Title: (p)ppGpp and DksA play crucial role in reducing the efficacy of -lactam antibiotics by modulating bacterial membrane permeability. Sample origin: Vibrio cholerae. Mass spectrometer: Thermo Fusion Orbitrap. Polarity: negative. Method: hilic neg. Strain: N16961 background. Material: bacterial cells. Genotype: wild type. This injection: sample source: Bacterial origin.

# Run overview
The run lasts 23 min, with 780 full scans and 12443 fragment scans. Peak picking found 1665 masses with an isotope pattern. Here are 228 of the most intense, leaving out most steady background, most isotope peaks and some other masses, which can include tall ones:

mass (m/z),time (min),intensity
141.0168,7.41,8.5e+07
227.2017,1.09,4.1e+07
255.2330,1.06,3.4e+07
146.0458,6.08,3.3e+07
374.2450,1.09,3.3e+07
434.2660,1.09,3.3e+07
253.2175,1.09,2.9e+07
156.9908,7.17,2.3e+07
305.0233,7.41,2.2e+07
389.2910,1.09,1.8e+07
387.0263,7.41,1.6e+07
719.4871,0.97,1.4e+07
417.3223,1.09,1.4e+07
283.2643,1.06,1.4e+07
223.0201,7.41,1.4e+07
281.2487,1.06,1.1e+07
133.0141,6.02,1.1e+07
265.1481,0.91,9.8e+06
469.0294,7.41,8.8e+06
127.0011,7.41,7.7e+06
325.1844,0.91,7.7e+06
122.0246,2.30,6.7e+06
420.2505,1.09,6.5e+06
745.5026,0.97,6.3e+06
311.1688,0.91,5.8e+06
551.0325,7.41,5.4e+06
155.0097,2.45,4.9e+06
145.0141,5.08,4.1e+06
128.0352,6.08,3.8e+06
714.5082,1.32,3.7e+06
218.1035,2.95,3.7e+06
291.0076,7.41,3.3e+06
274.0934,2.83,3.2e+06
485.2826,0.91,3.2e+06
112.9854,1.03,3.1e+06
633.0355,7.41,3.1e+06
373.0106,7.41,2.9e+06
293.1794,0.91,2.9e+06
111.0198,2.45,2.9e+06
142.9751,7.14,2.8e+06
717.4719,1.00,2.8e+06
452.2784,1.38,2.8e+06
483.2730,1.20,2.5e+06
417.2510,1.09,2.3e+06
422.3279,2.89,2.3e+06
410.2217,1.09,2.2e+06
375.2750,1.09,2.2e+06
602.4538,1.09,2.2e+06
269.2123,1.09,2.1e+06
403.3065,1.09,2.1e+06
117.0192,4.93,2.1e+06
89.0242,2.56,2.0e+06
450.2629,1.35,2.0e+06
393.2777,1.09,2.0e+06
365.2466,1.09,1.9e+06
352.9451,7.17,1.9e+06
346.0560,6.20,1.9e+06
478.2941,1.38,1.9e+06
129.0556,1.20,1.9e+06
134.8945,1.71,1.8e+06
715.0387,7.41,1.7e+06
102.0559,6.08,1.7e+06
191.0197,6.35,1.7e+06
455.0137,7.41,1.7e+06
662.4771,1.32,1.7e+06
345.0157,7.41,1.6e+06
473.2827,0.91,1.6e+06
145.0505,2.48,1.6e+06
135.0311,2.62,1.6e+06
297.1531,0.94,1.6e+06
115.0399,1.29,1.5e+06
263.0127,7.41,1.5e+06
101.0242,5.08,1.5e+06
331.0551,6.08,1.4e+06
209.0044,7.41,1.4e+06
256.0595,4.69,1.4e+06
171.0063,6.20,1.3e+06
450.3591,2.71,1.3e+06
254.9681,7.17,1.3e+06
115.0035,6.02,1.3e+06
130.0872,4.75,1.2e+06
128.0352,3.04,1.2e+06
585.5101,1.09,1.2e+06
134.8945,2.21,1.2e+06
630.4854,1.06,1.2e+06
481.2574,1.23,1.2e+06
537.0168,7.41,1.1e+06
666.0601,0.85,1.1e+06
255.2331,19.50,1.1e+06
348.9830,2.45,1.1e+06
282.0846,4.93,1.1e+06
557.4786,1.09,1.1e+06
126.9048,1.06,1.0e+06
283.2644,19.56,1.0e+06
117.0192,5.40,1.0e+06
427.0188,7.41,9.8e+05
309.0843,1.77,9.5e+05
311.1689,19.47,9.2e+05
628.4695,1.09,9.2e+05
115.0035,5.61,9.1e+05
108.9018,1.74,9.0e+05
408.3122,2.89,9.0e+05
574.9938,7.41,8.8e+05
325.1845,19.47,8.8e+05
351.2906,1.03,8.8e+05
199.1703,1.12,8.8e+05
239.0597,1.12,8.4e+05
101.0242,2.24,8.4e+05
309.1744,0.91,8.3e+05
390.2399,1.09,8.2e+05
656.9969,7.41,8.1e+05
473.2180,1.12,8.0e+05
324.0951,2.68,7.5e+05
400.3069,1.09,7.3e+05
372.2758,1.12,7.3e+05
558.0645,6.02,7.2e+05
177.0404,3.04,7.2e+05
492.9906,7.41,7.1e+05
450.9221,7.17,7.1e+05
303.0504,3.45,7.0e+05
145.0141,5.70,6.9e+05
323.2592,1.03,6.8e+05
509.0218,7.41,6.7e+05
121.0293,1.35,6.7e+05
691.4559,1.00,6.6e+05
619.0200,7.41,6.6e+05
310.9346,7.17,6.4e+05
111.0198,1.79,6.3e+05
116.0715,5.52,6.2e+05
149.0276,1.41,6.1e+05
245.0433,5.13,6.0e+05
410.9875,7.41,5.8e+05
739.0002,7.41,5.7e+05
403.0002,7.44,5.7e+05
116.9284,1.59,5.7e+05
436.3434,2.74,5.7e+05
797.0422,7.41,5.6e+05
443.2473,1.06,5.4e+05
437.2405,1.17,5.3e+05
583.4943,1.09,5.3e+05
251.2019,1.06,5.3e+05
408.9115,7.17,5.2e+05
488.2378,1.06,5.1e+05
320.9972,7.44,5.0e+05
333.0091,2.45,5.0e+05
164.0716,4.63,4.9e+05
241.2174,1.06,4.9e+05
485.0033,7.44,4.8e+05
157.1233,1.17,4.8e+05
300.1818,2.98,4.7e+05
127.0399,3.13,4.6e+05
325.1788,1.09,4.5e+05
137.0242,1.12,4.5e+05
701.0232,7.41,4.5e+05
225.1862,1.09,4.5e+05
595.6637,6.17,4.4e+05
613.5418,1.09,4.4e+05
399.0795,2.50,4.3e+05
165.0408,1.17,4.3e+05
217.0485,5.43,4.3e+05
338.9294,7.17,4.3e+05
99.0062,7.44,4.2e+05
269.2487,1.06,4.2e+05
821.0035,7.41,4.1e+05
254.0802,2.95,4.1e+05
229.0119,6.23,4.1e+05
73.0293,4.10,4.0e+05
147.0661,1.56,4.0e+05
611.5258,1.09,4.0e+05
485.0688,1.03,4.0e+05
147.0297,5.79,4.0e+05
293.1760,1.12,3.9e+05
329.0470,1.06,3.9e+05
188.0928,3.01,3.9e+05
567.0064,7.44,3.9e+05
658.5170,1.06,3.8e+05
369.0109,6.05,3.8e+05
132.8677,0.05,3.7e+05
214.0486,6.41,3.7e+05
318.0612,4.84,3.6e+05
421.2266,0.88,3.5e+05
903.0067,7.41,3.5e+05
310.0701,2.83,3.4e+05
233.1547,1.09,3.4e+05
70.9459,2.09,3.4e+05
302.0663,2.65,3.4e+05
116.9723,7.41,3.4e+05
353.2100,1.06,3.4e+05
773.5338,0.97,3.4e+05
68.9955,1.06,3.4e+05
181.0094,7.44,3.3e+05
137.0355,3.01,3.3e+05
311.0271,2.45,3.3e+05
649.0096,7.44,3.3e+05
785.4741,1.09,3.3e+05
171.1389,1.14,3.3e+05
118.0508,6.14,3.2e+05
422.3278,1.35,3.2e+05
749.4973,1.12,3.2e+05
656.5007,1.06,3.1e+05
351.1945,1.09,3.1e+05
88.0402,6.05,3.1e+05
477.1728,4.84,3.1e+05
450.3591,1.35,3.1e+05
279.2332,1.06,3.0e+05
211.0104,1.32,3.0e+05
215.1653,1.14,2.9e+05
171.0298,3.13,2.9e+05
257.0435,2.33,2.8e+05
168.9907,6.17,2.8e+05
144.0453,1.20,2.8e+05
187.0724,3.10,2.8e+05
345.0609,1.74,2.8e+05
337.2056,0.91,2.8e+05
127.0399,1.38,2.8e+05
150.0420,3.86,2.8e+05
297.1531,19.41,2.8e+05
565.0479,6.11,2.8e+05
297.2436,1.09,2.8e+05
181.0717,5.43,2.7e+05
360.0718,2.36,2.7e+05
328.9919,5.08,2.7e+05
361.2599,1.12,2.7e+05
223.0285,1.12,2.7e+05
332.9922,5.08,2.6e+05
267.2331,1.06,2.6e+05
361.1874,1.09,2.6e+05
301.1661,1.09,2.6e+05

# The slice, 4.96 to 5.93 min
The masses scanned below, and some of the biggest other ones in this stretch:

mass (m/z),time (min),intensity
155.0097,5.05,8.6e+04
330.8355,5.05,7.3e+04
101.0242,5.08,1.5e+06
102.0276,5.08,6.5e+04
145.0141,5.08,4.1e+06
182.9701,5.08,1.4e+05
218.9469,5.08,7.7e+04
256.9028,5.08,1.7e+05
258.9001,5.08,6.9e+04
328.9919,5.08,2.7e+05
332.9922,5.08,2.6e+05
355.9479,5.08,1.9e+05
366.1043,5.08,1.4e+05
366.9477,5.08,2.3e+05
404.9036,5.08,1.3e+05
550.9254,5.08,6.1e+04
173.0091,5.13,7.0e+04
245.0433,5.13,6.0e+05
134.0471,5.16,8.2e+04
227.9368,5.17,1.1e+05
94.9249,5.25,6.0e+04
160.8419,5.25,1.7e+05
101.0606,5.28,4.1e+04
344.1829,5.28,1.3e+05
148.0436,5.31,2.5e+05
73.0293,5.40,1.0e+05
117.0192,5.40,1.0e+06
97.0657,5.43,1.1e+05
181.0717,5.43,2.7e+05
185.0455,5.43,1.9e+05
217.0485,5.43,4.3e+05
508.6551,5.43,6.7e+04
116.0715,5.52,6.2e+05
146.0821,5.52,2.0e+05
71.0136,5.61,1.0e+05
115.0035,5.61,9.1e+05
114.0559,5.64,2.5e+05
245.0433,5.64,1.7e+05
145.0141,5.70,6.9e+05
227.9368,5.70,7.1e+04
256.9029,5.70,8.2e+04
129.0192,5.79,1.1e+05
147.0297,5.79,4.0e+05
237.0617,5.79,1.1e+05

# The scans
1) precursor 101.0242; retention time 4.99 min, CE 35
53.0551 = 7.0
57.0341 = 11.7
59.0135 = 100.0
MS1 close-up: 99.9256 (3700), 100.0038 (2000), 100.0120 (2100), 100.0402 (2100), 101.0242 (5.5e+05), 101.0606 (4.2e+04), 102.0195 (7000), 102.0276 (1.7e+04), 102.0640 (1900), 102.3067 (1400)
Composition C4H5O3-; not identified further. Estimated probability 0.91.
Peak assignments: m/z 59.0135 C2H3O2- (loss of C2H2O); m/z 57.0341 C3H5O- (loss of CO2)

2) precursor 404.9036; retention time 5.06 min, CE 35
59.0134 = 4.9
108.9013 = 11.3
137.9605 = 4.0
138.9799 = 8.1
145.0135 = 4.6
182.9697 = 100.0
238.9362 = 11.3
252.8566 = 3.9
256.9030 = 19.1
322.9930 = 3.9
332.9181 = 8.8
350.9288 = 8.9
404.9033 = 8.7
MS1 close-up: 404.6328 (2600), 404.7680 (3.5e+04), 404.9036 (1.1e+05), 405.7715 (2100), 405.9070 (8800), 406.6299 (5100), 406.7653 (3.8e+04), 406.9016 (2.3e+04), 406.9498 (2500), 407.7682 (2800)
Likely inorganic or metal-containing ion. Estimated probability 0.80.

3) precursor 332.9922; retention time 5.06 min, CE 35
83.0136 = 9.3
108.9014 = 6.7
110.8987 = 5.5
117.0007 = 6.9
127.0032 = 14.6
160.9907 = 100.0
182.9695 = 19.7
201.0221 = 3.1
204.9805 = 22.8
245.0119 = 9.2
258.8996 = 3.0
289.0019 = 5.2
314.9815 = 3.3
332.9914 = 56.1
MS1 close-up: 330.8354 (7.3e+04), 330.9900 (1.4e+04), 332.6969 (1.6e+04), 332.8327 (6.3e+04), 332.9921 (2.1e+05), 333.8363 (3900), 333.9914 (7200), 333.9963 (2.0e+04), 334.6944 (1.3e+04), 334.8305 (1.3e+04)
Ion C11H9O10S-, likely [M-H]- of C11H10O10S; structure open. Estimated probability 0.78.
Peak assignments: m/z 332.9914 C11H9O10S- precursor; m/z 289.0019 C10H9O8S- (loss of CO2); m/z 245.0119 C9H9O6S- (loss of C2O4); m/z 204.9805 C6H5O6S- (loss of C5H4O4); m/z 160.9907 C5H5O4S- (loss of C6H4O6); m/z 127.0032 C5H3O4-; m/z 117.0007 C4H5O2S-; m/z 83.0136 C4H3O2-

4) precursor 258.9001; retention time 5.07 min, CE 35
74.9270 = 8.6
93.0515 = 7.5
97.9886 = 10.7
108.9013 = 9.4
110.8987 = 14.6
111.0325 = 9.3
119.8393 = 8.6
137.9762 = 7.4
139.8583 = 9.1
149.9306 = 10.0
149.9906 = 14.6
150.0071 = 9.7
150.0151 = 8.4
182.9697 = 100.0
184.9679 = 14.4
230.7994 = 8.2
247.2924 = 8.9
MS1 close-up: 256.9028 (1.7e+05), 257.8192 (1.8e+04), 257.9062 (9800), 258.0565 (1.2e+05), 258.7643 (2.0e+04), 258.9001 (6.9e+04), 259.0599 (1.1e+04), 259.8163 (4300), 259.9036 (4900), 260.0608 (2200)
Likely inorganic or metal-containing ion. Estimated probability 0.65.

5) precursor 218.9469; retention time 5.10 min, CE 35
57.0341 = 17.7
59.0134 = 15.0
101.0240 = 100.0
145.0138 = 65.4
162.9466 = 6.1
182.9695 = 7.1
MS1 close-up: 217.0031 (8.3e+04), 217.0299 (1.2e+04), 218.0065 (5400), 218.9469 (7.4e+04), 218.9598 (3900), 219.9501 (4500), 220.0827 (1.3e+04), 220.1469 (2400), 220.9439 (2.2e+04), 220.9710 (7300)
No formula scored well. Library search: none.

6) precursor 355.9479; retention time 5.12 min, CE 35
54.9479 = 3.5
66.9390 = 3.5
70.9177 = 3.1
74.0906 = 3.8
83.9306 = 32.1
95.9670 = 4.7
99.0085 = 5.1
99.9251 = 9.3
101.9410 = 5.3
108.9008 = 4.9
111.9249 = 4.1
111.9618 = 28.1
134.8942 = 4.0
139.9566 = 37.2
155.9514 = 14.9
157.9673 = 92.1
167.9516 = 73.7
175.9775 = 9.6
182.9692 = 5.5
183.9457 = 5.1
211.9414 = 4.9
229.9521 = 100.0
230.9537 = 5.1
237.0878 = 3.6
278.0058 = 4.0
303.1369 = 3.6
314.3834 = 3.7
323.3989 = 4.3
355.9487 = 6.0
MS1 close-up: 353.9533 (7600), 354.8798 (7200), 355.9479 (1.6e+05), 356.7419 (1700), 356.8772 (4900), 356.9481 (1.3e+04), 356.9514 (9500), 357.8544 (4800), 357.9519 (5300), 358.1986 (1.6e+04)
Likely inorganic or metal-containing ion. Estimated probability 0.80.

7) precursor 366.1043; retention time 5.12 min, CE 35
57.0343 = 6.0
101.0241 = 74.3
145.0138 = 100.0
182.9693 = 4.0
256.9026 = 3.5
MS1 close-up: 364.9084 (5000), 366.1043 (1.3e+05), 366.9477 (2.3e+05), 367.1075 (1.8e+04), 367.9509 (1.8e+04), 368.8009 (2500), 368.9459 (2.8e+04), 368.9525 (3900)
Formula only (level 4): C13H21NO11, [M-H]-.
Peak assignments: m/z 145.0138 C5H5O5-; m/z 101.0241 C4H5O3-; m/z 57.0343 C3H5O-

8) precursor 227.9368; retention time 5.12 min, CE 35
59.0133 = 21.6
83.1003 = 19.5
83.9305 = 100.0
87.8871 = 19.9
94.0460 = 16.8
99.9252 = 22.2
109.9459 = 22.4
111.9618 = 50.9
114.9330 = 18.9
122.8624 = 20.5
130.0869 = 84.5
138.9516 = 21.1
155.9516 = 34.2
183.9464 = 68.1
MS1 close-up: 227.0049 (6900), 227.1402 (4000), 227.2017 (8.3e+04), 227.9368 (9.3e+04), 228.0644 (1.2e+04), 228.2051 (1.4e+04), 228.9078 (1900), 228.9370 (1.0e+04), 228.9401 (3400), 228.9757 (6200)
Likely inorganic or metal-containing ion. Estimated probability 0.80. The spectrum may be mixed.

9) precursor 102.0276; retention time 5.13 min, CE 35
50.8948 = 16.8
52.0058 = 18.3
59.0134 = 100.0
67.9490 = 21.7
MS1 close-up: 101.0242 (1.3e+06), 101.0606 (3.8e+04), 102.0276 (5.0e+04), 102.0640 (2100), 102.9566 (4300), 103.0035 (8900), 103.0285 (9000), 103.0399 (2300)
Ion formula probably C4H5O3-. What was isolated is the M+1 isotope of that ion. Estimated probability 0.79.

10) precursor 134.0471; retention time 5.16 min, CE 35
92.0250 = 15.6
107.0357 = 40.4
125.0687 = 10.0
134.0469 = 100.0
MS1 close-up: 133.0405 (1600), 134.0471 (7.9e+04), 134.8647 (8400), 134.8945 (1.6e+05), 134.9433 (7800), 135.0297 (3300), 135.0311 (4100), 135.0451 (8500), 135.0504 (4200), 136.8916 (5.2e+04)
Ion C5H4N5-, likely [M-H]- of C5H5N5; structure open. Estimated probability 0.98.
Peak assignments: m/z 134.0469 C5H4N5- precursor; m/z 107.0357 C4H3N4- (loss of HCN); m/z 92.0250 C4H2N3- (loss of CH2N2)
Ranked candidates for C5H5N5 [M-H]-: Adenine, Nc1nc[nH]c2ncnc1-2, p=0.32; 1H-Pyrazolo[3,4-d]pyrimidin-4-amine, Nc1ncnc2[nH]ncc12, p=0.04; other, p=0.64

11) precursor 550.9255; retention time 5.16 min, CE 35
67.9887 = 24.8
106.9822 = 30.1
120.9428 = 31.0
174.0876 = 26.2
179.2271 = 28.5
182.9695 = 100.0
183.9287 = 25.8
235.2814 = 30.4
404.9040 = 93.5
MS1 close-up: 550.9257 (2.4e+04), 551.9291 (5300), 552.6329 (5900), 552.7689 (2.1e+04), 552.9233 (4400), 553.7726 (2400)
Likely inorganic or metal-containing ion. Estimated probability 0.65.

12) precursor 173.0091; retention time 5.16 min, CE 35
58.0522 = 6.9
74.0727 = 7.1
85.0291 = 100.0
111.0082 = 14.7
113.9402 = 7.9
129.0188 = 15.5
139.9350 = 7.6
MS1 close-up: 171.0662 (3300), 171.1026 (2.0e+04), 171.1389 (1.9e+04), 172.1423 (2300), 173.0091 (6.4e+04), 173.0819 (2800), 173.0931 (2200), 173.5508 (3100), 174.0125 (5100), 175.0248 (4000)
Composition C6H5O6-; not identified further. Estimated probability 1.00. Likely class: Carboxylic acids and derivatives.
Peak assignments: m/z 129.0188 C5H5O4- (loss of CO2); m/z 111.0082 C5H3O3- (loss of CH2O3); m/z 85.0291 C4H5O2- (loss of C2O4)

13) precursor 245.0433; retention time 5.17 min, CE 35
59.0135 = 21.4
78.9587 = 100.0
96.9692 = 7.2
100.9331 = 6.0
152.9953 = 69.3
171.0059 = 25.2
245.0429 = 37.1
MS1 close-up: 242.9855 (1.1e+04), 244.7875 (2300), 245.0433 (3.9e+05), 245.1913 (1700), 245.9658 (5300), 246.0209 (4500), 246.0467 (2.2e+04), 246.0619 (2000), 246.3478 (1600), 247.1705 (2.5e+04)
Composition C6H14O8P-; not identified further. Estimated probability 1.00.
Peak assignments: m/z 245.0429 C6H14O8P- precursor; m/z 171.0059 C3H8O6P- (loss of C3H6O2); m/z 152.9953 C3H6O5P- (loss of C3H8O3); m/z 96.9692 H2O4P- (loss of C6H12O4); m/z 78.9587 O3P- (loss of C6H14O5); m/z 59.0135 C2H3O2- (loss of C4H11O6P)

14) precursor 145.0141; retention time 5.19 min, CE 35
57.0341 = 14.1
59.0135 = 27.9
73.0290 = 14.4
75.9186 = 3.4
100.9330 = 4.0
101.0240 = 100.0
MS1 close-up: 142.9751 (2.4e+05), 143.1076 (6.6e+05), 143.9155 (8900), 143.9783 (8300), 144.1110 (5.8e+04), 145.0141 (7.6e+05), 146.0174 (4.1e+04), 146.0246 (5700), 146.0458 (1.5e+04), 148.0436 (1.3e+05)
Composition C5H5O5-; not identified further. Estimated probability 0.99.
Peak assignments: m/z 101.0240 C4H5O3- (loss of CO2); m/z 73.0290 C3H5O2- (loss of C2O3); m/z 59.0135 C2H3O2- (loss of C3H2O3); m/z 57.0341 C3H5O- (loss of C2O4)

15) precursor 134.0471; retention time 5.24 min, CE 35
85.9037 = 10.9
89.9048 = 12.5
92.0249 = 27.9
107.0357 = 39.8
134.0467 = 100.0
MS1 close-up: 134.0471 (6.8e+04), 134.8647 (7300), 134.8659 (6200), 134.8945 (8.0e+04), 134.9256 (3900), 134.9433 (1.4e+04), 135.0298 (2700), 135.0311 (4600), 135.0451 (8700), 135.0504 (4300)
Ion C5H4N5-, likely [M-H]- of C5H5N5; structure open. Estimated probability 0.99.
Peak assignments: m/z 134.0467 C5H4N5- precursor; m/z 107.0357 C4H3N4- (loss of HCN); m/z 92.0249 C4H2N3- (loss of CH2N2)
Ranked candidates for C5H5N5 [M-H]-: Adenine, Nc1nc[nH]c2ncnc1-2, p=0.32; other, p=0.68

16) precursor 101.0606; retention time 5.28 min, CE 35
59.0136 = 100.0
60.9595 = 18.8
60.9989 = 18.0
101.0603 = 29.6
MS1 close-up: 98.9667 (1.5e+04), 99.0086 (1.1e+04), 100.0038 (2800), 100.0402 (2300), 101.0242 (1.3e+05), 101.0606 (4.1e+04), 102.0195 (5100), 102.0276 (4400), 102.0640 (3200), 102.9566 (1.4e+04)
Ion C5H9O2-, likely [M-H]- of C5H10O2; structure open. A better scan would help confirm this. Estimated probability 0.82. The spectrum may be mixed.
Peak assignments: m/z 101.0603 C5H9O2- precursor; m/z 59.0136 C2H3O2- (loss of C3H6)

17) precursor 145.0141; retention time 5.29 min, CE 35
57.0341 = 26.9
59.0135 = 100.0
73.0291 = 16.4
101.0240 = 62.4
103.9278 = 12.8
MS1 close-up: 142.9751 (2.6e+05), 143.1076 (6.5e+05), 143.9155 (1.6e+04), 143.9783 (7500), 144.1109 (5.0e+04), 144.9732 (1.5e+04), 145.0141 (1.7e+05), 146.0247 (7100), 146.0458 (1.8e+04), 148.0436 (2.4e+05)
Ion C5H5O5-, likely [M-H]- of C5H6O5; structure open. Estimated probability 0.99.
Peak assignments: m/z 101.0240 C4H5O3- (loss of CO2); m/z 73.0291 C3H5O2- (loss of C2O3); m/z 59.0135 C2H3O2- (loss of C3H2O3); m/z 57.0341 C3H5O- (loss of C2O4)

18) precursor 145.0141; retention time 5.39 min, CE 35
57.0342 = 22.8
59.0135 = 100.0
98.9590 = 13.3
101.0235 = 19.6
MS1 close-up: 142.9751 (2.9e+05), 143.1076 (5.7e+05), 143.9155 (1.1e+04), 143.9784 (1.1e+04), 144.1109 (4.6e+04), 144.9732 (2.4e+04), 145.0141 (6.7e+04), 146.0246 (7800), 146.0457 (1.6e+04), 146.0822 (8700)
Composition C5H5O5-; not identified further. Estimated probability 0.99.
Peak assignments: m/z 101.0235 C4H5O3- (loss of CO2); m/z 59.0135 C2H3O2- (loss of C3H2O3); m/z 57.0342 C3H5O- (loss of C2O4)

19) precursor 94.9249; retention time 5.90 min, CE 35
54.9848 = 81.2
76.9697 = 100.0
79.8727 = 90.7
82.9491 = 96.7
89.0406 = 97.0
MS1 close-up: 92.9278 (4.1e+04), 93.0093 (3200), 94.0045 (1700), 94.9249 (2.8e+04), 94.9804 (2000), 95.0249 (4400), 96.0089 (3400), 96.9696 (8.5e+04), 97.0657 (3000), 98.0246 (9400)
Likely inorganic or metal-containing ion. Estimated probability 0.65.

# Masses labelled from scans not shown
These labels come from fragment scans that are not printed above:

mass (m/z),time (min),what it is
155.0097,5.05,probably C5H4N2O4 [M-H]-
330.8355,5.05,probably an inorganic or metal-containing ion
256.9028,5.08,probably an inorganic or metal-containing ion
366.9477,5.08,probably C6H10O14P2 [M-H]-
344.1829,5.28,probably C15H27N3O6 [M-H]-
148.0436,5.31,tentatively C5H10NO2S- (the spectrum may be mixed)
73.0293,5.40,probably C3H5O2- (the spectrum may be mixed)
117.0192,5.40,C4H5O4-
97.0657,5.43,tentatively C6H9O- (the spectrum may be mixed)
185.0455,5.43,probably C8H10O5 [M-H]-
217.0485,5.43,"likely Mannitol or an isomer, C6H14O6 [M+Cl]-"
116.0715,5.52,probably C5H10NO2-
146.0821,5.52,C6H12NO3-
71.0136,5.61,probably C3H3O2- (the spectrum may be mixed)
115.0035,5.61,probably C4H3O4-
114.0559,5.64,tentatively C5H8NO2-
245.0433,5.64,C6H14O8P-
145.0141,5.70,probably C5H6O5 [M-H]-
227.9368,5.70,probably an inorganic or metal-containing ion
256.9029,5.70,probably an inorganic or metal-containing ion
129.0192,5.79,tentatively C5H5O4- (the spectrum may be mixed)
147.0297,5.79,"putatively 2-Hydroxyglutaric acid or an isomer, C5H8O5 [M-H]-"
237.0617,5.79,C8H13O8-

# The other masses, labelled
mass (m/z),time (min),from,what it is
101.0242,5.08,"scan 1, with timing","C4H5O3-, probably an in-source fragment of the molecule that gives 145.0141 (C5H6O5)"
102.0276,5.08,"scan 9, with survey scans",probably an isotope peak of 101.0242
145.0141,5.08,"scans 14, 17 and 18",probably C5H6O5 [M-H]-
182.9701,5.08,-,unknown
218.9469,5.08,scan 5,unknown
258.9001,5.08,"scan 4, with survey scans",probably an isotope peak of 256.9028
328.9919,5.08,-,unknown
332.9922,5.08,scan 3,probably C11H10O10S [M-H]-
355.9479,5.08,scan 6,probably an inorganic or metal-containing ion
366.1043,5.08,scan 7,probably C13H21NO11 [M-H]-
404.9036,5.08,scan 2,probably an inorganic or metal-containing ion
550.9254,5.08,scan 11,probably an inorganic or metal-containing ion
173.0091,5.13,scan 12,C6H5O6-
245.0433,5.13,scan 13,C6H14O8P-
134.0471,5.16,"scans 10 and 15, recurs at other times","probably C5H5N5 [M-H]- (perhaps background, or a peak's tail)"
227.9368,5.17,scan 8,probably an inorganic or metal-containing ion
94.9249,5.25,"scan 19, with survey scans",probably an isotope peak of 92.9278
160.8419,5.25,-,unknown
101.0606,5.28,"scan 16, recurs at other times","probably C5H10O2 [M-H]- (the spectrum may be mixed) (perhaps background, or a peak's tail)"
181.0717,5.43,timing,probably [M-H]- of the molecule that gives 217.0485 (likely Mannitol or an isomer)
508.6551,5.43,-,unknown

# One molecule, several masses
- At 5.08 min, 2 masses probably come from one molecule, C5H6O5: 145.0141 [M-H]- and 101.0242 fragment.
- At 5.43 min, 2 masses probably come from one molecule, likely Mannitol or an isomer (C6H14O6): 217.0485 [M+Cl]- and 181.0717 [M-H]-.